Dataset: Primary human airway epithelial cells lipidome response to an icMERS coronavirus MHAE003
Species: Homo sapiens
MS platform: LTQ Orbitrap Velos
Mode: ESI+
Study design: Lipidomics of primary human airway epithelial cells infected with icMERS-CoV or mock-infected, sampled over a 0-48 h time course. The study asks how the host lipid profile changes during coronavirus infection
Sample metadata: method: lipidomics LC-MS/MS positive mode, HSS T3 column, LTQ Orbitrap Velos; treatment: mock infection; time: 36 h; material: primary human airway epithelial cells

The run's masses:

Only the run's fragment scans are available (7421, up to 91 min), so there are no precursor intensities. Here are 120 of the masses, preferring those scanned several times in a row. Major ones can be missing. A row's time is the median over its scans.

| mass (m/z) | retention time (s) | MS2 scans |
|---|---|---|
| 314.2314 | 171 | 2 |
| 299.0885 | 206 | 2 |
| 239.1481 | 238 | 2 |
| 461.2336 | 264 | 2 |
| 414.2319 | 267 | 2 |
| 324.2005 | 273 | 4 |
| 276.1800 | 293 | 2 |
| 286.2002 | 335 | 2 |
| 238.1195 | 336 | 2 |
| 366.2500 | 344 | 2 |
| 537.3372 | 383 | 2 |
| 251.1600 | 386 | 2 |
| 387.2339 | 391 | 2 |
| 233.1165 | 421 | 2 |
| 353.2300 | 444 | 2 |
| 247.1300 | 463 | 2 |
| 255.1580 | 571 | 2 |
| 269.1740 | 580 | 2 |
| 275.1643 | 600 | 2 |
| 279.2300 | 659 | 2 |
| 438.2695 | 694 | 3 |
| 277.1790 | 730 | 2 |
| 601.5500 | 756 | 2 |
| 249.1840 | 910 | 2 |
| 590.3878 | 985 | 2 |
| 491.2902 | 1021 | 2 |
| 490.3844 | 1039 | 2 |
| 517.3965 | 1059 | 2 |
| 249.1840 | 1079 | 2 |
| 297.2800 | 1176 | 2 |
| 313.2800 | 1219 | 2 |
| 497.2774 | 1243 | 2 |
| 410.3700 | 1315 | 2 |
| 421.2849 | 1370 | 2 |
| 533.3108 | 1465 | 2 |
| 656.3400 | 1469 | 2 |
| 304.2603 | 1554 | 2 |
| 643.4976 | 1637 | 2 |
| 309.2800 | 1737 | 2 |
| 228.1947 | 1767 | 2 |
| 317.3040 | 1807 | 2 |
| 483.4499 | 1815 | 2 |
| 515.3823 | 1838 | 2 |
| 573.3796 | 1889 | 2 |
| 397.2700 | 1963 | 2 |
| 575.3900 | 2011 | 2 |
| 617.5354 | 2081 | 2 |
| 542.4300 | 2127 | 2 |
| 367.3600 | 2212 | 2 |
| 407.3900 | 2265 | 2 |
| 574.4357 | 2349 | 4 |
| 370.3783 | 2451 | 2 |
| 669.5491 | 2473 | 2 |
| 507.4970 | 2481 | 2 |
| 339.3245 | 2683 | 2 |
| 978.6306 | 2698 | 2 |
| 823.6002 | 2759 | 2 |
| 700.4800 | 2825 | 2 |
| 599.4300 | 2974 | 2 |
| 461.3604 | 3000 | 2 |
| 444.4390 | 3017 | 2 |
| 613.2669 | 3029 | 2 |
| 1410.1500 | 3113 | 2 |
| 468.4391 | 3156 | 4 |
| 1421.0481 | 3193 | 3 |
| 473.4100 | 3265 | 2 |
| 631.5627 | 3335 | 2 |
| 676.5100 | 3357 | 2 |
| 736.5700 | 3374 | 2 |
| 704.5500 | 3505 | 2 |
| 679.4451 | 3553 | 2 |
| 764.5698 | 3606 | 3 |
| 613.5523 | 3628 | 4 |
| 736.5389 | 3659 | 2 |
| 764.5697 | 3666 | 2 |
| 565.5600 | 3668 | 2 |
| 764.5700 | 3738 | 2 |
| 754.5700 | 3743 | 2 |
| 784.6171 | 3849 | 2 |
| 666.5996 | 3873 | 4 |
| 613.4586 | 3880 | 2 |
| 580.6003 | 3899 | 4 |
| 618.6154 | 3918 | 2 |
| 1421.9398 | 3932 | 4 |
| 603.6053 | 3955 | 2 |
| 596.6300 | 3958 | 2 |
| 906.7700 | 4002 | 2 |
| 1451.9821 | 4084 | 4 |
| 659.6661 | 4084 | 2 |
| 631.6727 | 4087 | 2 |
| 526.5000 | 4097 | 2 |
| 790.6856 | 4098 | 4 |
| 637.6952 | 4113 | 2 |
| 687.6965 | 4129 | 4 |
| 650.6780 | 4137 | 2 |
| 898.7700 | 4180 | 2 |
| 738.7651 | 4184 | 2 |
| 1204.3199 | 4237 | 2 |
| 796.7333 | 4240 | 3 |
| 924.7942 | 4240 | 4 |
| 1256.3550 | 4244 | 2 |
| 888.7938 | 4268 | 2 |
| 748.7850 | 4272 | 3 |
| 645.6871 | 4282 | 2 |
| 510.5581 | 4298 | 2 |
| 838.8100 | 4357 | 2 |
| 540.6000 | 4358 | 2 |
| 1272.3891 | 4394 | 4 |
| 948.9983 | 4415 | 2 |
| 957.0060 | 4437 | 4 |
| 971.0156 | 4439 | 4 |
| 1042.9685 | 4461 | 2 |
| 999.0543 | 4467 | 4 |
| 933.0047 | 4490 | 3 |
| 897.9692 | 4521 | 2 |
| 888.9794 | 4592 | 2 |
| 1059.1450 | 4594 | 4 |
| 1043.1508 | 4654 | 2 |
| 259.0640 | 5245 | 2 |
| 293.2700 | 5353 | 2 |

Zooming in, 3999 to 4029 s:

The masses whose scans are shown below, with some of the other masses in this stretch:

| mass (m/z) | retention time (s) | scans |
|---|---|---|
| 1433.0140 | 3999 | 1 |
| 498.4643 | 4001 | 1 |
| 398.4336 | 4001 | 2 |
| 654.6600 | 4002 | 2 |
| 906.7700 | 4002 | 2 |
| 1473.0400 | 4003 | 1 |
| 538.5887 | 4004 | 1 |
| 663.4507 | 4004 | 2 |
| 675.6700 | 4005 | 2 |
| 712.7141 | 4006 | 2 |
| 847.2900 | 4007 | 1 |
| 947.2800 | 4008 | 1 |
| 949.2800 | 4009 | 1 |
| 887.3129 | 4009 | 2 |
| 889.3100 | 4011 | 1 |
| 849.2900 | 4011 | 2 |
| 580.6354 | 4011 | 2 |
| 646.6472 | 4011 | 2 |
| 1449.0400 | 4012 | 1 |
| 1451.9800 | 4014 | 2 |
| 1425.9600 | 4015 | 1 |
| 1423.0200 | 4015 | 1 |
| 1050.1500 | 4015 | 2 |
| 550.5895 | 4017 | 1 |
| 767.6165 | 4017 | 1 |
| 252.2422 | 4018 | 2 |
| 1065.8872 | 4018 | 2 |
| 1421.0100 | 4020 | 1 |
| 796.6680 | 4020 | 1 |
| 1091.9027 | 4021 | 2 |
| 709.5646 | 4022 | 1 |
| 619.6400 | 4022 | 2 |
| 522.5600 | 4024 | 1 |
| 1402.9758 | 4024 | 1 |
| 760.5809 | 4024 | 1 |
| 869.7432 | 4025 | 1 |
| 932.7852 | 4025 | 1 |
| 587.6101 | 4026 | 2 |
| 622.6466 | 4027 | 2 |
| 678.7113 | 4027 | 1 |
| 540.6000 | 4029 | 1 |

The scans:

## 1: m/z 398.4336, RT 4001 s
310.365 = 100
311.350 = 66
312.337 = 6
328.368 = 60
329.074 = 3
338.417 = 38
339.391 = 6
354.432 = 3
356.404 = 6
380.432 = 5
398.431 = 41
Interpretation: The ion is C26H56NO+. A better scan would help confirm this. Some main peaks are unassigned, so the spectrum may be mixed.

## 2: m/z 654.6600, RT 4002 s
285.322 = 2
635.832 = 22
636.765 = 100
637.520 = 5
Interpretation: Best ion formula, uncertain: C42H86NO3+. What was isolated is the M+2 isotope of that ion.

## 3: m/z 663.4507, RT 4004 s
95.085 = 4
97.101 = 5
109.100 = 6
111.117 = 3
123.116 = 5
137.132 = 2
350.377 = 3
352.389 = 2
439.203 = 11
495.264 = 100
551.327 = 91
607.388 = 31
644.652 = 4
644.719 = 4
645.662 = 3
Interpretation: [M+H]+ of C42H63O4P, probably Tris(2,4-di-tert-butylphenyl)phosphate, CC(C)(C)c1ccc(OP(=O)(Oc2ccc(C(C)(C)C)cc2C(C)(C)C)Oc2ccc(C(C)(C)C)cc2C(C)(C)C)c(C(C)(C)C)c1. Likely class: Organic phosphoric acids and derivatives.
Chance of each structure for C42H63O4P [M+H]+: Tris(2,4-di-tert-butylphenyl)phosphate, CC(C)(C)c1ccc(OP(=O)(Oc2ccc(C(C)(C)C)cc2C(C)(C)C)Oc2ccc(C(C)(C)C)cc2C(C)(C)C)c(C(C)(C)C)c1, p=0.79; tris(3,5-ditert-butylphenyl) phosphate, CC(C)(C)c1cc(OP(=O)(Oc2cc(C(C)(C)C)cc(C(C)(C)C)c2)Oc2cc(C(C)(C)C)cc(C(C)(C)C)c2)cc(C(C)(C)C)c1, p=0.04; other, p=0.17
Peak assignments: 607.388 C38H56O4P+ (C4H8 lost); 551.327 C34H48O4P+ (C8H16 lost); 495.264 C30H40O4P+ (C12H24 lost); 439.203 C26H32O4P+; 123.116 C9H15+; 109.100 C8H13+; 97.101 C7H13+

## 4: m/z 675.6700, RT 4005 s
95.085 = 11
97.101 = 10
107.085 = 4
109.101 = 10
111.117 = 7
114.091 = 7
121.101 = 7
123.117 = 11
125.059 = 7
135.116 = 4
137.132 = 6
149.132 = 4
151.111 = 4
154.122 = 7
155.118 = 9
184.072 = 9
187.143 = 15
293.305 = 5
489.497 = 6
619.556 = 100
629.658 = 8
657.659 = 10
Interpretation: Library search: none. No confident formula. Neutral losses: H2O to 657.659. Low-mass fragments fit 137.132 C10H17+, 123.117 C9H15+, 121.101 C9H13+, 111.117 C8H15+, 109.101 C8H13+, 97.101 C7H13+, 95.085 C7H11+.

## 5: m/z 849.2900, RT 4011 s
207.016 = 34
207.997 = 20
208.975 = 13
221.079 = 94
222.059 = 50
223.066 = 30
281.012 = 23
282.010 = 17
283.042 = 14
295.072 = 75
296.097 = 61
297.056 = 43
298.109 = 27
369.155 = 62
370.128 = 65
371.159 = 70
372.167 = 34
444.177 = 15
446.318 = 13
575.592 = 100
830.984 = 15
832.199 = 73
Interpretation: Likely siloxane background ion. A better scan would help confirm this.

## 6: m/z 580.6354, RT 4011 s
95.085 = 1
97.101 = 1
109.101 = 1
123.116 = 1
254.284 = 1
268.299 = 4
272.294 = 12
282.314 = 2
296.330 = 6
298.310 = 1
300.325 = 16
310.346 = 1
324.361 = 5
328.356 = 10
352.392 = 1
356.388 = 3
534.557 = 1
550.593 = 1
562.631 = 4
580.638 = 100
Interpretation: Likely formula C39H81NO ([M+H]+, ion C39H82NO+).
Peak assignments: 580.638 C39H82NO+ (precursor); 562.631 C39H80N+ (H2O lost); 356.388 C23H50NO+; 352.392 C24H50N+; 328.356 C21H46NO+; 324.361 C22H46N+; 310.346 C21H44N+; 300.325 C19H42NO+; 298.310 C19H40NO+; 296.330 C20H42N+; 282.314 C19H40N+; 272.294 C17H38NO+; 268.299 C18H38N+; 254.284 C17H36N+; 95.085 C7H11+

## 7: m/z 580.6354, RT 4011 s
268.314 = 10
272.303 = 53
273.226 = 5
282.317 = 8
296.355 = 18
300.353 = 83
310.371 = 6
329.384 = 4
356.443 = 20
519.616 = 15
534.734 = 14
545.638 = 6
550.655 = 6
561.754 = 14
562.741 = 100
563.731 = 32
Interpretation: The ion is C39H82NO+. A better scan would help confirm this.

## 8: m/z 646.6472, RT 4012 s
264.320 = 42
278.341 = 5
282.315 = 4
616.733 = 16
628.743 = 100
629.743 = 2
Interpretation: Likely inorganic or metal-containing ion.

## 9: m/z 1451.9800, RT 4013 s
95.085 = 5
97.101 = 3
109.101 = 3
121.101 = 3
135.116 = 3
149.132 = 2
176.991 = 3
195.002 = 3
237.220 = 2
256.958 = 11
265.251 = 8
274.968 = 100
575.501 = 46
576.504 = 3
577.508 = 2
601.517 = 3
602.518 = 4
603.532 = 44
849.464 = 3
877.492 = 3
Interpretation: Likely formula C79H146O17P2 ([M+Na]+, ion C79H146NaO17P2+). Likely class: Glycerophospholipids.
Peak assignments: 274.968 C3H10NaO9P2+; 265.251 C18H33O+; 256.958 C3H8NaO8P2+; 95.085 C7H11+

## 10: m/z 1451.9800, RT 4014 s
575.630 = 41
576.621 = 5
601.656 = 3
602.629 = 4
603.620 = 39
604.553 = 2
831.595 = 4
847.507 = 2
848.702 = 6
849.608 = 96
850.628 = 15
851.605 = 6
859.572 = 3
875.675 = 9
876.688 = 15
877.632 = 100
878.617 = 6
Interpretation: Best ion formula, uncertain: C79H146NaO17P2+. A better scan would help confirm this. Some main peaks are unassigned, so the spectrum may be mixed.

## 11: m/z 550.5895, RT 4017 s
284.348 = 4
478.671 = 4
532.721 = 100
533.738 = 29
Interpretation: Best ion formula, uncertain: C37H76NO+.

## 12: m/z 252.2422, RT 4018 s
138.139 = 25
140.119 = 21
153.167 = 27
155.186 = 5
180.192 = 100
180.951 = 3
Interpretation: The ion is C15H30N3+. A better scan would help confirm this. Some main peaks are unassigned, so the spectrum may be mixed.

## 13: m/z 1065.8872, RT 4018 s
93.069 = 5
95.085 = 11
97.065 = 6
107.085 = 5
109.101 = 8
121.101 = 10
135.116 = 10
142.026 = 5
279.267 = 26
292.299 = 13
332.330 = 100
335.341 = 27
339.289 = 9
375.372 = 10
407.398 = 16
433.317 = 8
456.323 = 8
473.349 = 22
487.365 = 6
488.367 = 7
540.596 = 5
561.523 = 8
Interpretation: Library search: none. No confident formula. Low-mass fragments fit 135.116 C10H15+, 121.101 C9H13+, 109.101 C8H13+, 107.085 C8H11+, 95.085 C7H11+, 93.069 C7H9+.

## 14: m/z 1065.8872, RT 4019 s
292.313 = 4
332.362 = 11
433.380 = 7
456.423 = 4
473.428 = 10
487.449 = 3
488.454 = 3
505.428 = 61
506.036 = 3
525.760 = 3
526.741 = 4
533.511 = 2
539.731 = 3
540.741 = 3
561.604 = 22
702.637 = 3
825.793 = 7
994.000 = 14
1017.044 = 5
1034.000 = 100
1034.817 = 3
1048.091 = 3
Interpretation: Best ion formula, uncertain: C63H122N2O8P+. Some main peaks are unassigned, so the spectrum may be mixed.

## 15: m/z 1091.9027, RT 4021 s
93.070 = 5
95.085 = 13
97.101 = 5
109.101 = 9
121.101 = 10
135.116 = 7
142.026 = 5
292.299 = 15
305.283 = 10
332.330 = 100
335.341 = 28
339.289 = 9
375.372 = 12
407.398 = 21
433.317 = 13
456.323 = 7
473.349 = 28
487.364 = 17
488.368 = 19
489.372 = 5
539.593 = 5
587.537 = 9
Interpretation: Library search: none. No confident formula. Low-mass fragments fit 135.116 C10H15+, 121.101 C9H13+, 109.101 C8H13+, 95.085 C7H11+.

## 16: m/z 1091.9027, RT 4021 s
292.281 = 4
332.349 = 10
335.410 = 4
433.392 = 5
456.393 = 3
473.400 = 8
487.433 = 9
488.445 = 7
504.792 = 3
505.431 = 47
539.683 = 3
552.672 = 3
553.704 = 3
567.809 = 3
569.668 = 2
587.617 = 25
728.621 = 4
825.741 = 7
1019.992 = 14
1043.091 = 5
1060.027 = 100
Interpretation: Best ion formula, uncertain: C65H124N2O8P+. Some main peaks are unassigned, so the spectrum may be mixed.

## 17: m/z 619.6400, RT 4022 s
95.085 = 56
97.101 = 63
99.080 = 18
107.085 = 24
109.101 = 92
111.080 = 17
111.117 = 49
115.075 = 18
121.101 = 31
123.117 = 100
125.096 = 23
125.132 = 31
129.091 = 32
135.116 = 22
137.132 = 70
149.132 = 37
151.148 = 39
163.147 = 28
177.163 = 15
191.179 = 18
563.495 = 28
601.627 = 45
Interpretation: Likely formula C42H82O2 ([M+H]+, ion C42H83O2+).
Peak assignments: 601.627 C42H81O+ (H2O lost); 191.179 C14H23+; 177.163 C13H21+; 163.147 C12H19+; 151.148 C11H19+; 149.132 C11H17+; 137.132 C10H17+; 135.116 C10H15+; 129.091 C7H13O2+; 125.132 C9H17+; 125.096 C8H13O+; 123.117 C9H15+; 121.101 C9H13+; 115.075 C6H11O2+; 111.117 C8H15+; 111.080 C7H11O+; 109.101 C8H13+; 107.085 C8H11+; 99.080 C6H11O+; 97.101 C7H13+; 95.085 C7H11+

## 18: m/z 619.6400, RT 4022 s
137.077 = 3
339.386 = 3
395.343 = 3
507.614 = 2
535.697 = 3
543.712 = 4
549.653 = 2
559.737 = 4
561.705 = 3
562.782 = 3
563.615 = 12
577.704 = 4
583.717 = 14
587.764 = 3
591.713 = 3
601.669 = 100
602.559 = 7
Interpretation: The ion is C42H83O2+. A better scan would help confirm this.

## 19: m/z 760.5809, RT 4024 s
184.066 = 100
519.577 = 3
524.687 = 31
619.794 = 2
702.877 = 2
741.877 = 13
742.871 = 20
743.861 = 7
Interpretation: Best ion formula, uncertain: C42H83NO8P+. A better scan would help confirm this.

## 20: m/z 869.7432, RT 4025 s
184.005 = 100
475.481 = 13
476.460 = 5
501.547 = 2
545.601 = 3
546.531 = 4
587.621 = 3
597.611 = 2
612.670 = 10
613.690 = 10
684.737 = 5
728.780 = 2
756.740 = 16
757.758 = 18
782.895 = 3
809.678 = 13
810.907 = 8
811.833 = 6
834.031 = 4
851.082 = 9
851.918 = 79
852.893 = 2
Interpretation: A weak lead: SM 46:2;O2, C51H101N2O6P, [M+H]+. A better scan would help confirm this.
Peak assignments: 809.678 C49H94O6P+ (C2H8N2 lost); 757.758 C48H102O3P+ (C3N2O3 lost); 684.737 C48H94N+ (C3H8NO6P lost)

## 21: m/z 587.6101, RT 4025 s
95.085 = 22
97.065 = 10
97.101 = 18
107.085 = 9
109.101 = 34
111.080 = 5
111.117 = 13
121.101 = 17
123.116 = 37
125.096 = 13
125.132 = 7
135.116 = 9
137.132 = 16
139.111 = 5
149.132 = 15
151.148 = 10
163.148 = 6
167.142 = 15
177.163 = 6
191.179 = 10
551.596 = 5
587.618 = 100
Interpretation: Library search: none. Tentative formulas, best first: C41H79O+, score 0.78. Assuming C41H79O+: peaks explained: 191.179 C14H23+, 177.163 C13H21+, 167.142 C11H19O+, 163.148 C12H19+, 151.148 C11H19+, 149.132 C11H17+, 139.111 C9H15O+, 137.132 C10H17+, 135.116 C10H15+, 125.132 C9H17+, 125.096 C8H13O+, 123.116 C9H15+, 121.101 C9H13+, 111.117 C8H15+, 111.080 C7H11O+, 109.101 C8H13+, 107.085 C8H11+, 97.101 C7H13+, 97.065 C6H9O+, 95.085 C7H11+.

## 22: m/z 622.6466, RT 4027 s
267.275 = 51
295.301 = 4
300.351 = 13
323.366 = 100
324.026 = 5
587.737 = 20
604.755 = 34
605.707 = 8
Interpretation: Best ion formula, uncertain: C41H84NO2+. A better scan would help confirm this.

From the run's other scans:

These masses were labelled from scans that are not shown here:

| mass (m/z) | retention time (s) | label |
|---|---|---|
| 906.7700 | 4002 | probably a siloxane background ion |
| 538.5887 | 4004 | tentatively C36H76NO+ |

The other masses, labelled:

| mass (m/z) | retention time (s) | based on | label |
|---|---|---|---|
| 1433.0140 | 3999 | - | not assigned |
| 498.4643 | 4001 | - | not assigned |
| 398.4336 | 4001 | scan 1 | probably C26H56NO+ (the spectrum may be mixed) |
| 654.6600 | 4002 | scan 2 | perhaps an isotope peak of C42H86NO3+ |
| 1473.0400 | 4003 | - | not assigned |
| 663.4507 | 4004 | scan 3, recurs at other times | likely Tris(2,4-di-tert-butylphenyl)phosphate, C42H63O4P [M+H]+, usually a lab contaminant (perhaps background, or a peak's tail) |
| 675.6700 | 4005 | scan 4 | not assigned |
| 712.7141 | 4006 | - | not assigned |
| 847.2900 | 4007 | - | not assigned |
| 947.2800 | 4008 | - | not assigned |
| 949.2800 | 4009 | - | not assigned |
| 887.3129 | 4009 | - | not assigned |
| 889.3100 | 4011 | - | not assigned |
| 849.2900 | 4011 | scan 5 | probably a siloxane background ion |
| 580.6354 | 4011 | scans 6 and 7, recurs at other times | probably C39H81NO [M+H]+ (perhaps background, or a peak's tail) |
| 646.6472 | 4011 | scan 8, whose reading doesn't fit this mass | not assigned |
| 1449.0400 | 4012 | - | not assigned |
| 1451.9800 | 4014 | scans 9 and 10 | probably C79H146O17P2 [M+Na]+ |
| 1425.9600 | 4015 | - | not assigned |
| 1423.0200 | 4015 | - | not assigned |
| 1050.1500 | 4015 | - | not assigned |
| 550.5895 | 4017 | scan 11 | tentatively C37H76NO+ |
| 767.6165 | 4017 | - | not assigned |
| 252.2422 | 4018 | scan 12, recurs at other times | probably C15H30N3+ (the spectrum may be mixed) (perhaps background, or a peak's tail) |
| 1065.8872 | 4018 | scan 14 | tentatively C63H122N2O8P+ (the spectrum may be mixed) |
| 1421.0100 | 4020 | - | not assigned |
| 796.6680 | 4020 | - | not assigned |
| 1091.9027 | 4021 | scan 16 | tentatively C65H124N2O8P+ (the spectrum may be mixed) |
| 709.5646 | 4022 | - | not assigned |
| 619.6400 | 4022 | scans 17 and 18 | probably C42H82O2 [M+H]+ |
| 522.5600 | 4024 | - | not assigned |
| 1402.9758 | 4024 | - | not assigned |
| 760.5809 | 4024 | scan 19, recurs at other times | tentatively C42H83NO8P+ (perhaps background, or a peak's tail) |
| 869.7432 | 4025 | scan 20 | tentatively SM 46:2;O2, C51H101N2O6P [M+H]+ |
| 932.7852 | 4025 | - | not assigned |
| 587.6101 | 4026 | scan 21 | not assigned |
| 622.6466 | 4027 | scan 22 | tentatively C41H84NO2+ |
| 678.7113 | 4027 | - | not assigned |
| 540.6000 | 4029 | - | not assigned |